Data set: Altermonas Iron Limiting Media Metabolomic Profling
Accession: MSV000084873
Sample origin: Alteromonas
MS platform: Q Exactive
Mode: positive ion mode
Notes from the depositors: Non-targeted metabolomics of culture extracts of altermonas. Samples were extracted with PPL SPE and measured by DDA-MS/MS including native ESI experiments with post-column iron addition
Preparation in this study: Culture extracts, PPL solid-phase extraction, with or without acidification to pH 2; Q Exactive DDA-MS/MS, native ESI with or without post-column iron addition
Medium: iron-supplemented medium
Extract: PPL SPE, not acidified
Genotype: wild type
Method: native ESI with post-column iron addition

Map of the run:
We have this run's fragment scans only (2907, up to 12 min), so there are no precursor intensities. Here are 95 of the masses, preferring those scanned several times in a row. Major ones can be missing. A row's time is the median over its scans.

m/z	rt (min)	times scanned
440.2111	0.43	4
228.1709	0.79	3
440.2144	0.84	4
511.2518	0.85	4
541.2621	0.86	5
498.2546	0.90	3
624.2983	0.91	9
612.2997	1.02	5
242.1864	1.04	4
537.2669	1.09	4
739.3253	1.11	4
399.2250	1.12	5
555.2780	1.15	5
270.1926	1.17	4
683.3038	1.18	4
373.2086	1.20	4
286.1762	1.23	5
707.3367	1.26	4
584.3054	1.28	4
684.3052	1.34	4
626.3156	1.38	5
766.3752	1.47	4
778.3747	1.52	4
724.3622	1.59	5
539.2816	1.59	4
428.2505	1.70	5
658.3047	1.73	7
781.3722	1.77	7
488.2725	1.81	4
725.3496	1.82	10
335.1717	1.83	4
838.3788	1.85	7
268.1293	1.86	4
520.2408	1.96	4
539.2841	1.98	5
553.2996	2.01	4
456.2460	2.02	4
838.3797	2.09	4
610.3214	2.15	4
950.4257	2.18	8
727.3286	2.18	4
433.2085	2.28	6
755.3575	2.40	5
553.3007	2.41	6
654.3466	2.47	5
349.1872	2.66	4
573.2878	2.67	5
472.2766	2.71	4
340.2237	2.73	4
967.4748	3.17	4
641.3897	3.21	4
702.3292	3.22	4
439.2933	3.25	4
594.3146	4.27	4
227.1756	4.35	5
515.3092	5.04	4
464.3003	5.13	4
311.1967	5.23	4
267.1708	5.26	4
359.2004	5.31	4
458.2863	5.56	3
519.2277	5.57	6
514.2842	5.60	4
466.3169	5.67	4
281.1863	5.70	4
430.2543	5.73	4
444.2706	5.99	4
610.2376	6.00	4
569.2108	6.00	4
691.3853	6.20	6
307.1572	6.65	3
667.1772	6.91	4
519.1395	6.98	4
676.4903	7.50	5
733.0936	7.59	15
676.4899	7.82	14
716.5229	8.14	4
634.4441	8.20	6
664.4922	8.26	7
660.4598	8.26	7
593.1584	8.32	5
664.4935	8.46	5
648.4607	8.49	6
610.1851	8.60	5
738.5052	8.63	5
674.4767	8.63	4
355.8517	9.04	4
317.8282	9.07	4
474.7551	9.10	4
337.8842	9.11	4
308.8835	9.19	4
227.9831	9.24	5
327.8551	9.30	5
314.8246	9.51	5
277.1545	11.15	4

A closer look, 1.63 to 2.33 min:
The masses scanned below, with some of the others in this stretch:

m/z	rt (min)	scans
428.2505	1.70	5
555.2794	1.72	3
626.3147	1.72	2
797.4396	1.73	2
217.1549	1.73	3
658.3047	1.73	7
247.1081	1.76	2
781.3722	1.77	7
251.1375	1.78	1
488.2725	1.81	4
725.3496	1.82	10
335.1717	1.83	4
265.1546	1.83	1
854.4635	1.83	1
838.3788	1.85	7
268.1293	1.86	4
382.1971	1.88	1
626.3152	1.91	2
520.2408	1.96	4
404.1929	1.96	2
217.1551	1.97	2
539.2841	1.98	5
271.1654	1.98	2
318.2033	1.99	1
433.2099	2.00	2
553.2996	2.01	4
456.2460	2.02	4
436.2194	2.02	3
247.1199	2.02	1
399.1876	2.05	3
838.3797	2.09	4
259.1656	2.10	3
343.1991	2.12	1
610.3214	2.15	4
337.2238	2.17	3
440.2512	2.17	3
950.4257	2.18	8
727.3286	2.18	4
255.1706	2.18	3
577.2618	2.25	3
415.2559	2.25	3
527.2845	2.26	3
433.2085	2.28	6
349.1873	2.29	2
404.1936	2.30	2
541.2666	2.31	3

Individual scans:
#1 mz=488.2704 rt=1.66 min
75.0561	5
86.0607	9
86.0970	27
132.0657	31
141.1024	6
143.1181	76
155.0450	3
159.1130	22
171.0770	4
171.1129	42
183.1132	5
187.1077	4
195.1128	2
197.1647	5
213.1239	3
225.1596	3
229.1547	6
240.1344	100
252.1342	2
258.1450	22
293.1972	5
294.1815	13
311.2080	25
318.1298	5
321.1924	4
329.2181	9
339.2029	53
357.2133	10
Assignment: Likely formula C21H37N5O8 ([M+H]+, ion C21H38N5O8+). (p = 0.81).
Fragment ions:
  m/z 357.2133 C16H29N4O5+
  m/z 329.2181 C15H29N4O4+
  m/z 318.1298 C12H20N3O7+
  m/z 294.1815 C15H24N3O3+
  m/z 258.1450 C11H20N3O4+
  m/z 240.1344 C11H18N3O3+
  m/z 229.1547 C11H21N2O3+
  m/z 197.1647 C11H21N2O+
  m/z 183.1132 C9H15N2O2+
  m/z 171.1129 C8H15N2O2+
  m/z 159.1130 C7H15N2O2+
  m/z 143.1181 C7H15N2O+
  m/z 141.1024 C7H13N2O+
  m/z 132.0657 C5H10NO3+
  m/z 86.0970 C5H12N+
  m/z 86.0607 C4H8NO+
  m/z 75.0561 C2H7N2O+

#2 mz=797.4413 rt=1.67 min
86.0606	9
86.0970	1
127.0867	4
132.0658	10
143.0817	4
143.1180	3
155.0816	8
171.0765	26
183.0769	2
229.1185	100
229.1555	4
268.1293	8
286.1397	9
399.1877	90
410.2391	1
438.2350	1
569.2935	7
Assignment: Tentative composition C36H61N8O12+. Another ion of the same compound would help confirm this. (p = 0.66).
Fragment ions:
  m/z 286.1397 C12H20N3O5+
  m/z 268.1293 C12H18N3O4+
  m/z 229.1555 C11H21N2O3+
  m/z 229.1185 C10H17N2O4+
  m/z 171.0765 C7H11N2O3+
  m/z 155.0816 C7H11N2O2+
  m/z 143.0817 C6H11N2O2+
  m/z 132.0658 C5H10NO3+
  m/z 127.0867 C6H11N2O+
  m/z 86.0606 C4H8NO+

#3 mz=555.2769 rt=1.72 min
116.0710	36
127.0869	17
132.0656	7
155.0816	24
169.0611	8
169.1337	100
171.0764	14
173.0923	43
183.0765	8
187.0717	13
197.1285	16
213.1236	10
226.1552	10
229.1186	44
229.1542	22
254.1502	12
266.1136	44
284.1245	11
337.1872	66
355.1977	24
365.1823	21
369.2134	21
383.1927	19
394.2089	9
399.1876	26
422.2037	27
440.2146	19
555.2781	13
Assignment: Low-mass fragments fit 173.0923 C7H13N2O3+, 171.0764 C7H11N2O3+, 169.1337 C9H17N2O+, 169.0611 C7H9N2O3+, 155.0816 C7H11N2O2+, 132.0656 C5H10NO3+, 127.0869 C6H11N2O+, 116.0710 C5H10NO2+. No confident formula. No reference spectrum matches.

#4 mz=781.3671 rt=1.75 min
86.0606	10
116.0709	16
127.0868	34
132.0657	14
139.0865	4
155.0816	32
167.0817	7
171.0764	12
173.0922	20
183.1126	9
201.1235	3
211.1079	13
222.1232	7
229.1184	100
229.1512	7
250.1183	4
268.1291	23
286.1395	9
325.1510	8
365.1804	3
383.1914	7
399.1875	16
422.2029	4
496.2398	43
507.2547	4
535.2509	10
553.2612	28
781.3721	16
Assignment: Low-mass fragments fit 173.0922 C7H13N2O3+, 171.0764 C7H11N2O3+, 167.0817 C8H11N2O2+, 155.0816 C7H11N2O2+, 132.0657 C5H10NO3+, 127.0868 C6H11N2O+, 116.0709 C5H10NO2+, 86.0606 C4H8NO+. No confident formula. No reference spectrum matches.

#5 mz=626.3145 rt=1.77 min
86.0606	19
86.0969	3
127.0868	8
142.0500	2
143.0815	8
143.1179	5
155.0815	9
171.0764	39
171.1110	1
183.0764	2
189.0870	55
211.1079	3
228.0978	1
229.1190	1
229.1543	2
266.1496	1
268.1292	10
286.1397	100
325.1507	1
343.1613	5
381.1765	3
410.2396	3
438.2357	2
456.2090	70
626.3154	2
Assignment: Likely formula C27H43N7O10 ([M+H]+, ion C27H44N7O10+). (p = 0.86).
Fragment ions:
  m/z 626.3154 C27H44N7O10+ precursor
  m/z 456.2090 C19H30N5O8+
  m/z 286.1397 C12H20N3O5+
  m/z 268.1292 C12H18N3O4+
  m/z 189.0870 C7H13N2O4+
  m/z 171.0764 C7H11N2O3+
  m/z 155.0815 C7H11N2O2+
  m/z 143.1179 C7H15N2O+
  m/z 143.0815 C6H11N2O2+
  m/z 127.0868 C6H11N2O+
  m/z 86.0606 C4H8NO+

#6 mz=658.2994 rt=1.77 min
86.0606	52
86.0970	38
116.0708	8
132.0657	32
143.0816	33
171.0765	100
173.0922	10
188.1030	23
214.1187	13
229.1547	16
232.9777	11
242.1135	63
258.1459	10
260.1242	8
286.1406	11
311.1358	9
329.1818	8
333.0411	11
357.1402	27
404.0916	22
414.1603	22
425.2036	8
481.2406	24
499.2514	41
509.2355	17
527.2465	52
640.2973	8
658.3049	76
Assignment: Low-mass fragments fit 173.0922 C7H13N2O3+, 171.0765 C7H11N2O3+, 143.0816 C6H11N2O2+, 132.0657 C5H10NO3+, 116.0708 C5H10NO2+, 86.0970 C5H12N+, 86.0606 C4H8NO+. No confident formula. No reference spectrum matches.

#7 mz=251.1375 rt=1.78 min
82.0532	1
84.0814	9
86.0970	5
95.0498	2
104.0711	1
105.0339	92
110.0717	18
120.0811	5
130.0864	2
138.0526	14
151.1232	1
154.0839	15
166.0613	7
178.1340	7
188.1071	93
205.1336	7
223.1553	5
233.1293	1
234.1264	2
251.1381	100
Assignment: [M+H]+ of C13H18N2O3, probably 2-amino-6-(phenylformamido)hexanoic acid, NC(CCCCNC(=O)c1ccccc1)C(=O)O. (p = 0.73). Likely class: Carboxylic acids and derivatives.
Candidates for C13H18N2O3 [M+H]+, with the chance of each:
  2-amino-6-(phenylformamido)hexanoic acid, NC(CCCCNC(=O)c1ccccc1)C(=O)O: 73%
  something else: 27%
Fragment ions:
  m/z 251.1381 C13H19N2O3+ precursor
  m/z 205.1336 C12H17N2O+ (loss of CH2O2)
  m/z 188.1071 C12H14NO+ (loss of CH5NO2)
  m/z 120.0811 C8H10N+
  m/z 105.0339 C7H5O+ benzoyl
  m/z 86.0970 C5H12N+
  m/z 84.0814 C5H10N+

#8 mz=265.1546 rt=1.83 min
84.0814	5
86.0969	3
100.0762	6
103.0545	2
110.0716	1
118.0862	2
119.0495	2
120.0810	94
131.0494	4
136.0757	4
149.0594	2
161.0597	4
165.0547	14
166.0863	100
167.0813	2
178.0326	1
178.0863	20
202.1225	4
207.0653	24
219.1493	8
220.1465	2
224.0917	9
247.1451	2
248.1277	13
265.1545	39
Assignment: [M+H]+ of C14H20N2O3; a weak lead is 2-(5-aminopentanoylamino)-3-phenylpropanoic acid, NCCCCC(=O)NC(Cc1ccccc1)C(=O)O or something close to it. (p = 0.51). Likely class: Carboxylic acids and derivatives.
Candidates for C14H20N2O3 [M+H]+, with the chance of each:
  2-(5-aminopentanoylamino)-3-phenylpropanoic acid, NCCCCC(=O)NC(Cc1ccccc1)C(=O)O: 16%
  2-(4-aminopentanoylamino)-3-phenylpropanoic acid, CC(N)CCC(=O)NC(Cc1ccccc1)C(=O)O: 11%
  2-[(4-amino-2-methylbutanoyl)amino]-3-phenylpropanoic acid, CC(CCN)C(=O)NC(Cc1ccccc1)C(=O)O: 4%
  something else: 69%
Fragment ions:
  m/z 265.1545 C14H21N2O3+ precursor
  m/z 248.1277 C14H18NO3+ (loss of NH3)
  m/z 219.1493 C13H19N2O+ (loss of CH2O2)
  m/z 178.0863 C10H12NO2+ (loss of C4H9NO)
  m/z 166.0863 C9H12NO2+ (loss of C5H9NO)
  m/z 165.0547 C9H9O3+
  m/z 136.0757 C8H10NO+
  m/z 120.0810 C8H10N+
  m/z 100.0762 C5H10NO+
  m/z 84.0814 C5H10N+

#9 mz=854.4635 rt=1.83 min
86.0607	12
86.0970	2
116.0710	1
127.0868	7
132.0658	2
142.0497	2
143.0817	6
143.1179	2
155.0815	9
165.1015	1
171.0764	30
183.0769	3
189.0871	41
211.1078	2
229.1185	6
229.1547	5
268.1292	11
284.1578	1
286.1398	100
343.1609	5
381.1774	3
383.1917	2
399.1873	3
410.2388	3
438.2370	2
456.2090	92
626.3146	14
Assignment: Low-mass fragments fit 171.0764 C7H11N2O3+, 143.0817 C6H11N2O2+, 127.0868 C6H11N2O+, 86.0607 C4H8NO+. No confident formula. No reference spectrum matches.

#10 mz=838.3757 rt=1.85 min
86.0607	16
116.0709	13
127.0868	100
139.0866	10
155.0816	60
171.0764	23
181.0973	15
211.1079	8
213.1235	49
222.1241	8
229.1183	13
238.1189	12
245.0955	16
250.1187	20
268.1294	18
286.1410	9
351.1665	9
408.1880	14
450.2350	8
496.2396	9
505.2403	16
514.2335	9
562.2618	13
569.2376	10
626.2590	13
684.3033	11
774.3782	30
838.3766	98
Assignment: Low-mass fragments fit 171.0764 C7H11N2O3+, 155.0816 C7H11N2O2+, 127.0868 C6H11N2O+, 116.0709 C5H10NO2+, 86.0607 C4H8NO+. No confident formula. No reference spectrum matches.

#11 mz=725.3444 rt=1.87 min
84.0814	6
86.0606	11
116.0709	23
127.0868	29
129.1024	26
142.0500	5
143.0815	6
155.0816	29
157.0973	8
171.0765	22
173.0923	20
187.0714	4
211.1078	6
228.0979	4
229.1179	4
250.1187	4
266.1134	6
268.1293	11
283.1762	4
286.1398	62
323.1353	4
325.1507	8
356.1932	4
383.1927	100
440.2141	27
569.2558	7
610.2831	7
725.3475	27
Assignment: Low-mass fragments fit 173.0923 C7H13N2O3+, 171.0765 C7H11N2O3+, 157.0973 C7H13N2O2+, 155.0816 C7H11N2O2+, 143.0815 C6H11N2O2+, 142.0500 C6H8NO3+, 129.1024 C6H13N2O+, 127.0868 C6H11N2O+, 116.0709 C5H10NO2+, 86.0606 C4H8NO+, 84.0814 C5H10N+. No confident formula. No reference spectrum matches.

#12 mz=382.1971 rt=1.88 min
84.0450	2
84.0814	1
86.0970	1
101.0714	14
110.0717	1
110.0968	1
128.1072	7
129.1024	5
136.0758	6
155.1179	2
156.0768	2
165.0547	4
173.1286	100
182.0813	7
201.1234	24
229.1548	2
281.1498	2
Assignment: [M+H]+ of C18H27N3O6; a weak lead is Thr-Val-Tyr, CC(C)C(NC(=O)C(N)C(C)O)C(=O)NC(Cc1ccc(O)cc1)C(=O)O or something close to it. (p = 0.53).
Candidates for C18H27N3O6 [M+H]+, with the chance of each:
  Thr-Val-Tyr, CC(C)C(NC(=O)C(N)C(C)O)C(=O)NC(Cc1ccc(O)cc1)C(=O)O: 31%
  something else: 69%
Fragment ions:
  m/z 201.1234 C9H17N2O3+
  m/z 182.0813 C9H12NO3+
  m/z 173.1286 C8H17N2O2+
  m/z 165.0547 C9H9O3+
  m/z 136.0758 C8H10NO+
  m/z 129.1024 C6H13N2O+
  m/z 128.1072 C7H14NO+
  m/z 101.0714 C4H9N2O+

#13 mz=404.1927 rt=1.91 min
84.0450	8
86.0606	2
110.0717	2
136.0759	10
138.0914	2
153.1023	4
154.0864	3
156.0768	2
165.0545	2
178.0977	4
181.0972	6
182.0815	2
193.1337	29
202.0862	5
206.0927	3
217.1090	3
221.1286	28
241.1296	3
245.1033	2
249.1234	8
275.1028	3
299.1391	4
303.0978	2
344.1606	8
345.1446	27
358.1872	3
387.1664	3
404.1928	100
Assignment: Likely formula C19H25N5O5 ([M+H]+, ion C19H26N5O5+). (p = 0.83).
Fragment ions:
  m/z 404.1928 C19H26N5O5+ precursor
  m/z 387.1664 C19H23N4O5+ (loss of NH3)
  m/z 358.1872 C18H24N5O3+ (loss of CH2O2)
  m/z 345.1446 C18H21N2O5+ (loss of CH5N3)
  m/z 344.1606 C18H22N3O4+ (loss of CH4N2O)
  m/z 303.0978 C15H15N2O5+
  m/z 299.1391 C17H19N2O3+
  m/z 275.1028 C14H15N2O4+
  m/z 249.1234 C13H17N2O3+
  m/z 245.1033 C12H13N4O2+
  m/z 241.1296 C10H17N4O3+
  m/z 221.1286 C12H17N2O2+
  m/z 217.1090 C11H13N4O+
  m/z 206.0927 C10H12N3O2+
  m/z 202.0862 C12H12NO2+
  m/z 193.1337 C11H17N2O+
  m/z 182.0815 C9H12NO3+
  m/z 181.0972 C9H13N2O2+
  m/z 178.0977 C9H12N3O+
  m/z 165.0545 C9H9O3+
  m/z 156.0768 C6H10N3O2+
  m/z 154.0864 C8H12NO2+
  m/z 153.1023 C8H13N2O+
  m/z 138.0914 C8H12NO+
  m/z 136.0759 C8H10NO+
  m/z 110.0717 C5H8N3+
  m/z 86.0606 C4H8NO+
  m/z 84.0450 C4H6NO+

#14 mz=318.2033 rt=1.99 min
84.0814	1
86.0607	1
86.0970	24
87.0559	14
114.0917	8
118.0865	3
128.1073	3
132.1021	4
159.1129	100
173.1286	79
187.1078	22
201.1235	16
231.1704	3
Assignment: Likely formula C14H27N3O5 ([M+H]+, ion C14H28N3O5+). (p = 0.97). Likely class: Carboxylic acids and derivatives.
Candidates for C14H27N3O5 [M+H]+, with the chance of each:
  Ser-Val-Leu, CC(C)CC(NC(=O)C(NC(=O)C(N)CO)C(C)C)C(=O)O: 25%
  Ser-Val-Ile, CCC(C)C(NC(=O)C(NC(=O)C(N)CO)C(C)C)C(=O)O: 12%
  something else: 63%
Fragment ions:
  m/z 201.1235 C9H17N2O3+
  m/z 187.1078 C8H15N2O3+
  m/z 173.1286 C8H17N2O2+
  m/z 159.1129 C7H15N2O2+
  m/z 132.1021 C6H14NO2+
  m/z 114.0917 C6H12NO+
  m/z 87.0559 C3H7N2O+
  m/z 86.0970 C5H12N+

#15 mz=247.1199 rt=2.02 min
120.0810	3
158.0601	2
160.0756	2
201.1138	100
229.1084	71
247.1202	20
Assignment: Neutral losses: H2O to 229.1084, CH2O2 to 201.1138. Ranked ion formulas (unconfirmed): C12H15N4O2+ 0.76. The first would be C12H14N4O2 as [M+H]+. If C12H15N4O2+: fragments: 229.1084 C12H13N4O+, 201.1138 C11H13N4+. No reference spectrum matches.

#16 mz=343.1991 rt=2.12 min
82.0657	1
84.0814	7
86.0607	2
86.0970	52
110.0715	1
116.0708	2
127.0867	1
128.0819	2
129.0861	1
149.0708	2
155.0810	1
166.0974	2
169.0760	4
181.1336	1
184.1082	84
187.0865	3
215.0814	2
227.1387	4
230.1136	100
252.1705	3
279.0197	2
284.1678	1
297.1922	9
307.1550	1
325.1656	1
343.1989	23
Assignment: Tentative composition C15H27N4O5+. A better scan would help confirm this. (p = 0.72).
Fragment ions:
  m/z 343.1989 C15H27N4O5+ precursor
  m/z 297.1922 C14H25N4O3+ (loss of CH2O2)
  m/z 230.1136 C9H16N3O4+
  m/z 227.1387 C11H19N2O3+
  m/z 184.1082 C8H14N3O2+
  m/z 86.0970 C5H12N+
  m/z 84.0814 C5H10N+

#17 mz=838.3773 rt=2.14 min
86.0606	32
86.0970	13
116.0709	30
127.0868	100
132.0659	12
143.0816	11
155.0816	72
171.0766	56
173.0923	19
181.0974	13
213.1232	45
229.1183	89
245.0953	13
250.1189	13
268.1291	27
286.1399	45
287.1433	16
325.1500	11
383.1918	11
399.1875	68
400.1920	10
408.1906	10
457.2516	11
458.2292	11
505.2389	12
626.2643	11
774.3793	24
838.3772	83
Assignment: Low-mass fragments fit 173.0923 C7H13N2O3+, 171.0766 C7H11N2O3+, 155.0816 C7H11N2O2+, 143.0816 C6H11N2O2+, 132.0659 C5H10NO3+, 127.0868 C6H11N2O+, 116.0709 C5H10NO2+, 86.0970 C5H12N+, 86.0606 C4H8NO+. No confident formula. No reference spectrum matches.

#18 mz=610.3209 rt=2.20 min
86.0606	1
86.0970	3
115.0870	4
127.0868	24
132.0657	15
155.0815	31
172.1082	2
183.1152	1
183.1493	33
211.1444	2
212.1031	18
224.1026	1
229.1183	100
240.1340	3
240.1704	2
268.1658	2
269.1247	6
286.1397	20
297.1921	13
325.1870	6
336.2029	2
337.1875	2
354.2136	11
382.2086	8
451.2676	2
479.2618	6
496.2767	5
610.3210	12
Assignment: Likely formula C27H43N7O9 ([M+H]+, ion C27H44N7O9+). (p = 0.83). Likely class: Polypeptides.
Fragment ions:
  m/z 610.3210 C27H44N7O9+ precursor
  m/z 496.2767 C23H38N5O7+
  m/z 479.2618 C22H35N6O6+
  m/z 286.1397 C12H20N3O5+
  m/z 229.1183 C10H17N2O4+
  m/z 212.1031 C9H14N3O3+
  m/z 183.1493 C10H19N2O+
  m/z 155.0815 C7H11N2O2+
  m/z 132.0657 C5H10NO3+
  m/z 127.0868 C6H11N2O+

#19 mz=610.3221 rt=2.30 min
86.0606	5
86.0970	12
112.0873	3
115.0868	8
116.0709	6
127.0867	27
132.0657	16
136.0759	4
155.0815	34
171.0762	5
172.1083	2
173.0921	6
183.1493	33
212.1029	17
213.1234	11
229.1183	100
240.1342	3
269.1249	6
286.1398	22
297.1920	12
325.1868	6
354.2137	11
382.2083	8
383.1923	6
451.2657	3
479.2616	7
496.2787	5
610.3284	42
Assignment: Likely formula C27H43N7O9 ([M+H]+, ion C27H44N7O9+). (p = 0.82). Likely class: Polypeptides.
Fragment ions:
  m/z 479.2616 C22H35N6O6+
  m/z 383.1923 C17H27N4O6+
  m/z 286.1398 C12H20N3O5+
  m/z 269.1249 C11H17N4O4+
  m/z 229.1183 C10H17N2O4+
  m/z 213.1234 C10H17N2O3+
  m/z 212.1029 C9H14N3O3+
  m/z 183.1493 C10H19N2O+
  m/z 173.0921 C7H13N2O3+
  m/z 171.0762 C7H11N2O3+
  m/z 155.0815 C7H11N2O2+
  m/z 136.0759 C8H10NO+
  m/z 132.0657 C5H10NO3+
  m/z 127.0867 C6H11N2O+
  m/z 116.0709 C5H10NO2+
  m/z 115.0868 C5H11N2O+
  m/z 86.0970 C5H12N+
  m/z 86.0606 C4H8NO+

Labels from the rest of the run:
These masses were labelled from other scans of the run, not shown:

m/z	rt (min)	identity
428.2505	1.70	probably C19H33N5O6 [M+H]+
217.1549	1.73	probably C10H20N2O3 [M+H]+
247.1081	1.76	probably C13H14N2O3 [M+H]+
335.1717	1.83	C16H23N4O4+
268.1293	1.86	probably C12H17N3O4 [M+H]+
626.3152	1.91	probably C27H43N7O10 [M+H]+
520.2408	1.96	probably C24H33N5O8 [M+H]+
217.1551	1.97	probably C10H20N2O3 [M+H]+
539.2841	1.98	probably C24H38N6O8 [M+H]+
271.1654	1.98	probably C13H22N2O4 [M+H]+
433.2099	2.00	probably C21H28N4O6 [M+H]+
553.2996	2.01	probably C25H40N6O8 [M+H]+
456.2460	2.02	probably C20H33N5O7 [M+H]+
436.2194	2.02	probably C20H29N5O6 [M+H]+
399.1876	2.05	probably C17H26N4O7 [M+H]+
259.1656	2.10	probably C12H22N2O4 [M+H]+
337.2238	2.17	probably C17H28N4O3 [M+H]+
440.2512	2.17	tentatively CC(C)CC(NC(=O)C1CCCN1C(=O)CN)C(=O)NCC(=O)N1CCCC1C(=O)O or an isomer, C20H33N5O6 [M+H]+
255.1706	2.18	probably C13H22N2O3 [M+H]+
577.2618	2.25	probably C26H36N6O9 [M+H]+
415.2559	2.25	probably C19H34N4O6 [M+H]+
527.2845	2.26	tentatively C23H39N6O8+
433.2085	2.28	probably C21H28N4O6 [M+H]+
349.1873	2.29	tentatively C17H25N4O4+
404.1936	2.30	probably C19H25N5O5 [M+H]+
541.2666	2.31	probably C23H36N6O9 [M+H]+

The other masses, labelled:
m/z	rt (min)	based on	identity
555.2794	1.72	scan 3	unassigned
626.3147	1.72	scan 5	probably C27H43N7O10 [M+H]+
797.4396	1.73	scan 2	tentatively C36H61N8O12+
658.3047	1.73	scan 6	unassigned
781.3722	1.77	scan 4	unassigned
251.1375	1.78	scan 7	likely 2-amino-6-(phenylformamido)hexanoic acid, C13H18N2O3 [M+H]+
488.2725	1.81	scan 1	probably C21H37N5O8 [M+H]+
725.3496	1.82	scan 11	unassigned
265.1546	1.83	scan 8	tentatively 2-(5-aminopentanoylamino)-3-phenylpropanoic acid or an isomer, C14H20N2O3 [M+H]+
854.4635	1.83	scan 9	unassigned
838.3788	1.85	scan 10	unassigned
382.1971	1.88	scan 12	tentatively Thr-Val-Tyr or an isomer, C18H27N3O6 [M+H]+
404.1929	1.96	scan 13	probably C19H25N5O5 [M+H]+
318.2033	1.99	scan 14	probably C14H27N3O5 [M+H]+
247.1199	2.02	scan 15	unassigned
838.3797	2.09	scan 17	unassigned
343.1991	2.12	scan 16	tentatively C15H27N4O5+
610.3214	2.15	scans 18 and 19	probably C27H43N7O9 [M+H]+
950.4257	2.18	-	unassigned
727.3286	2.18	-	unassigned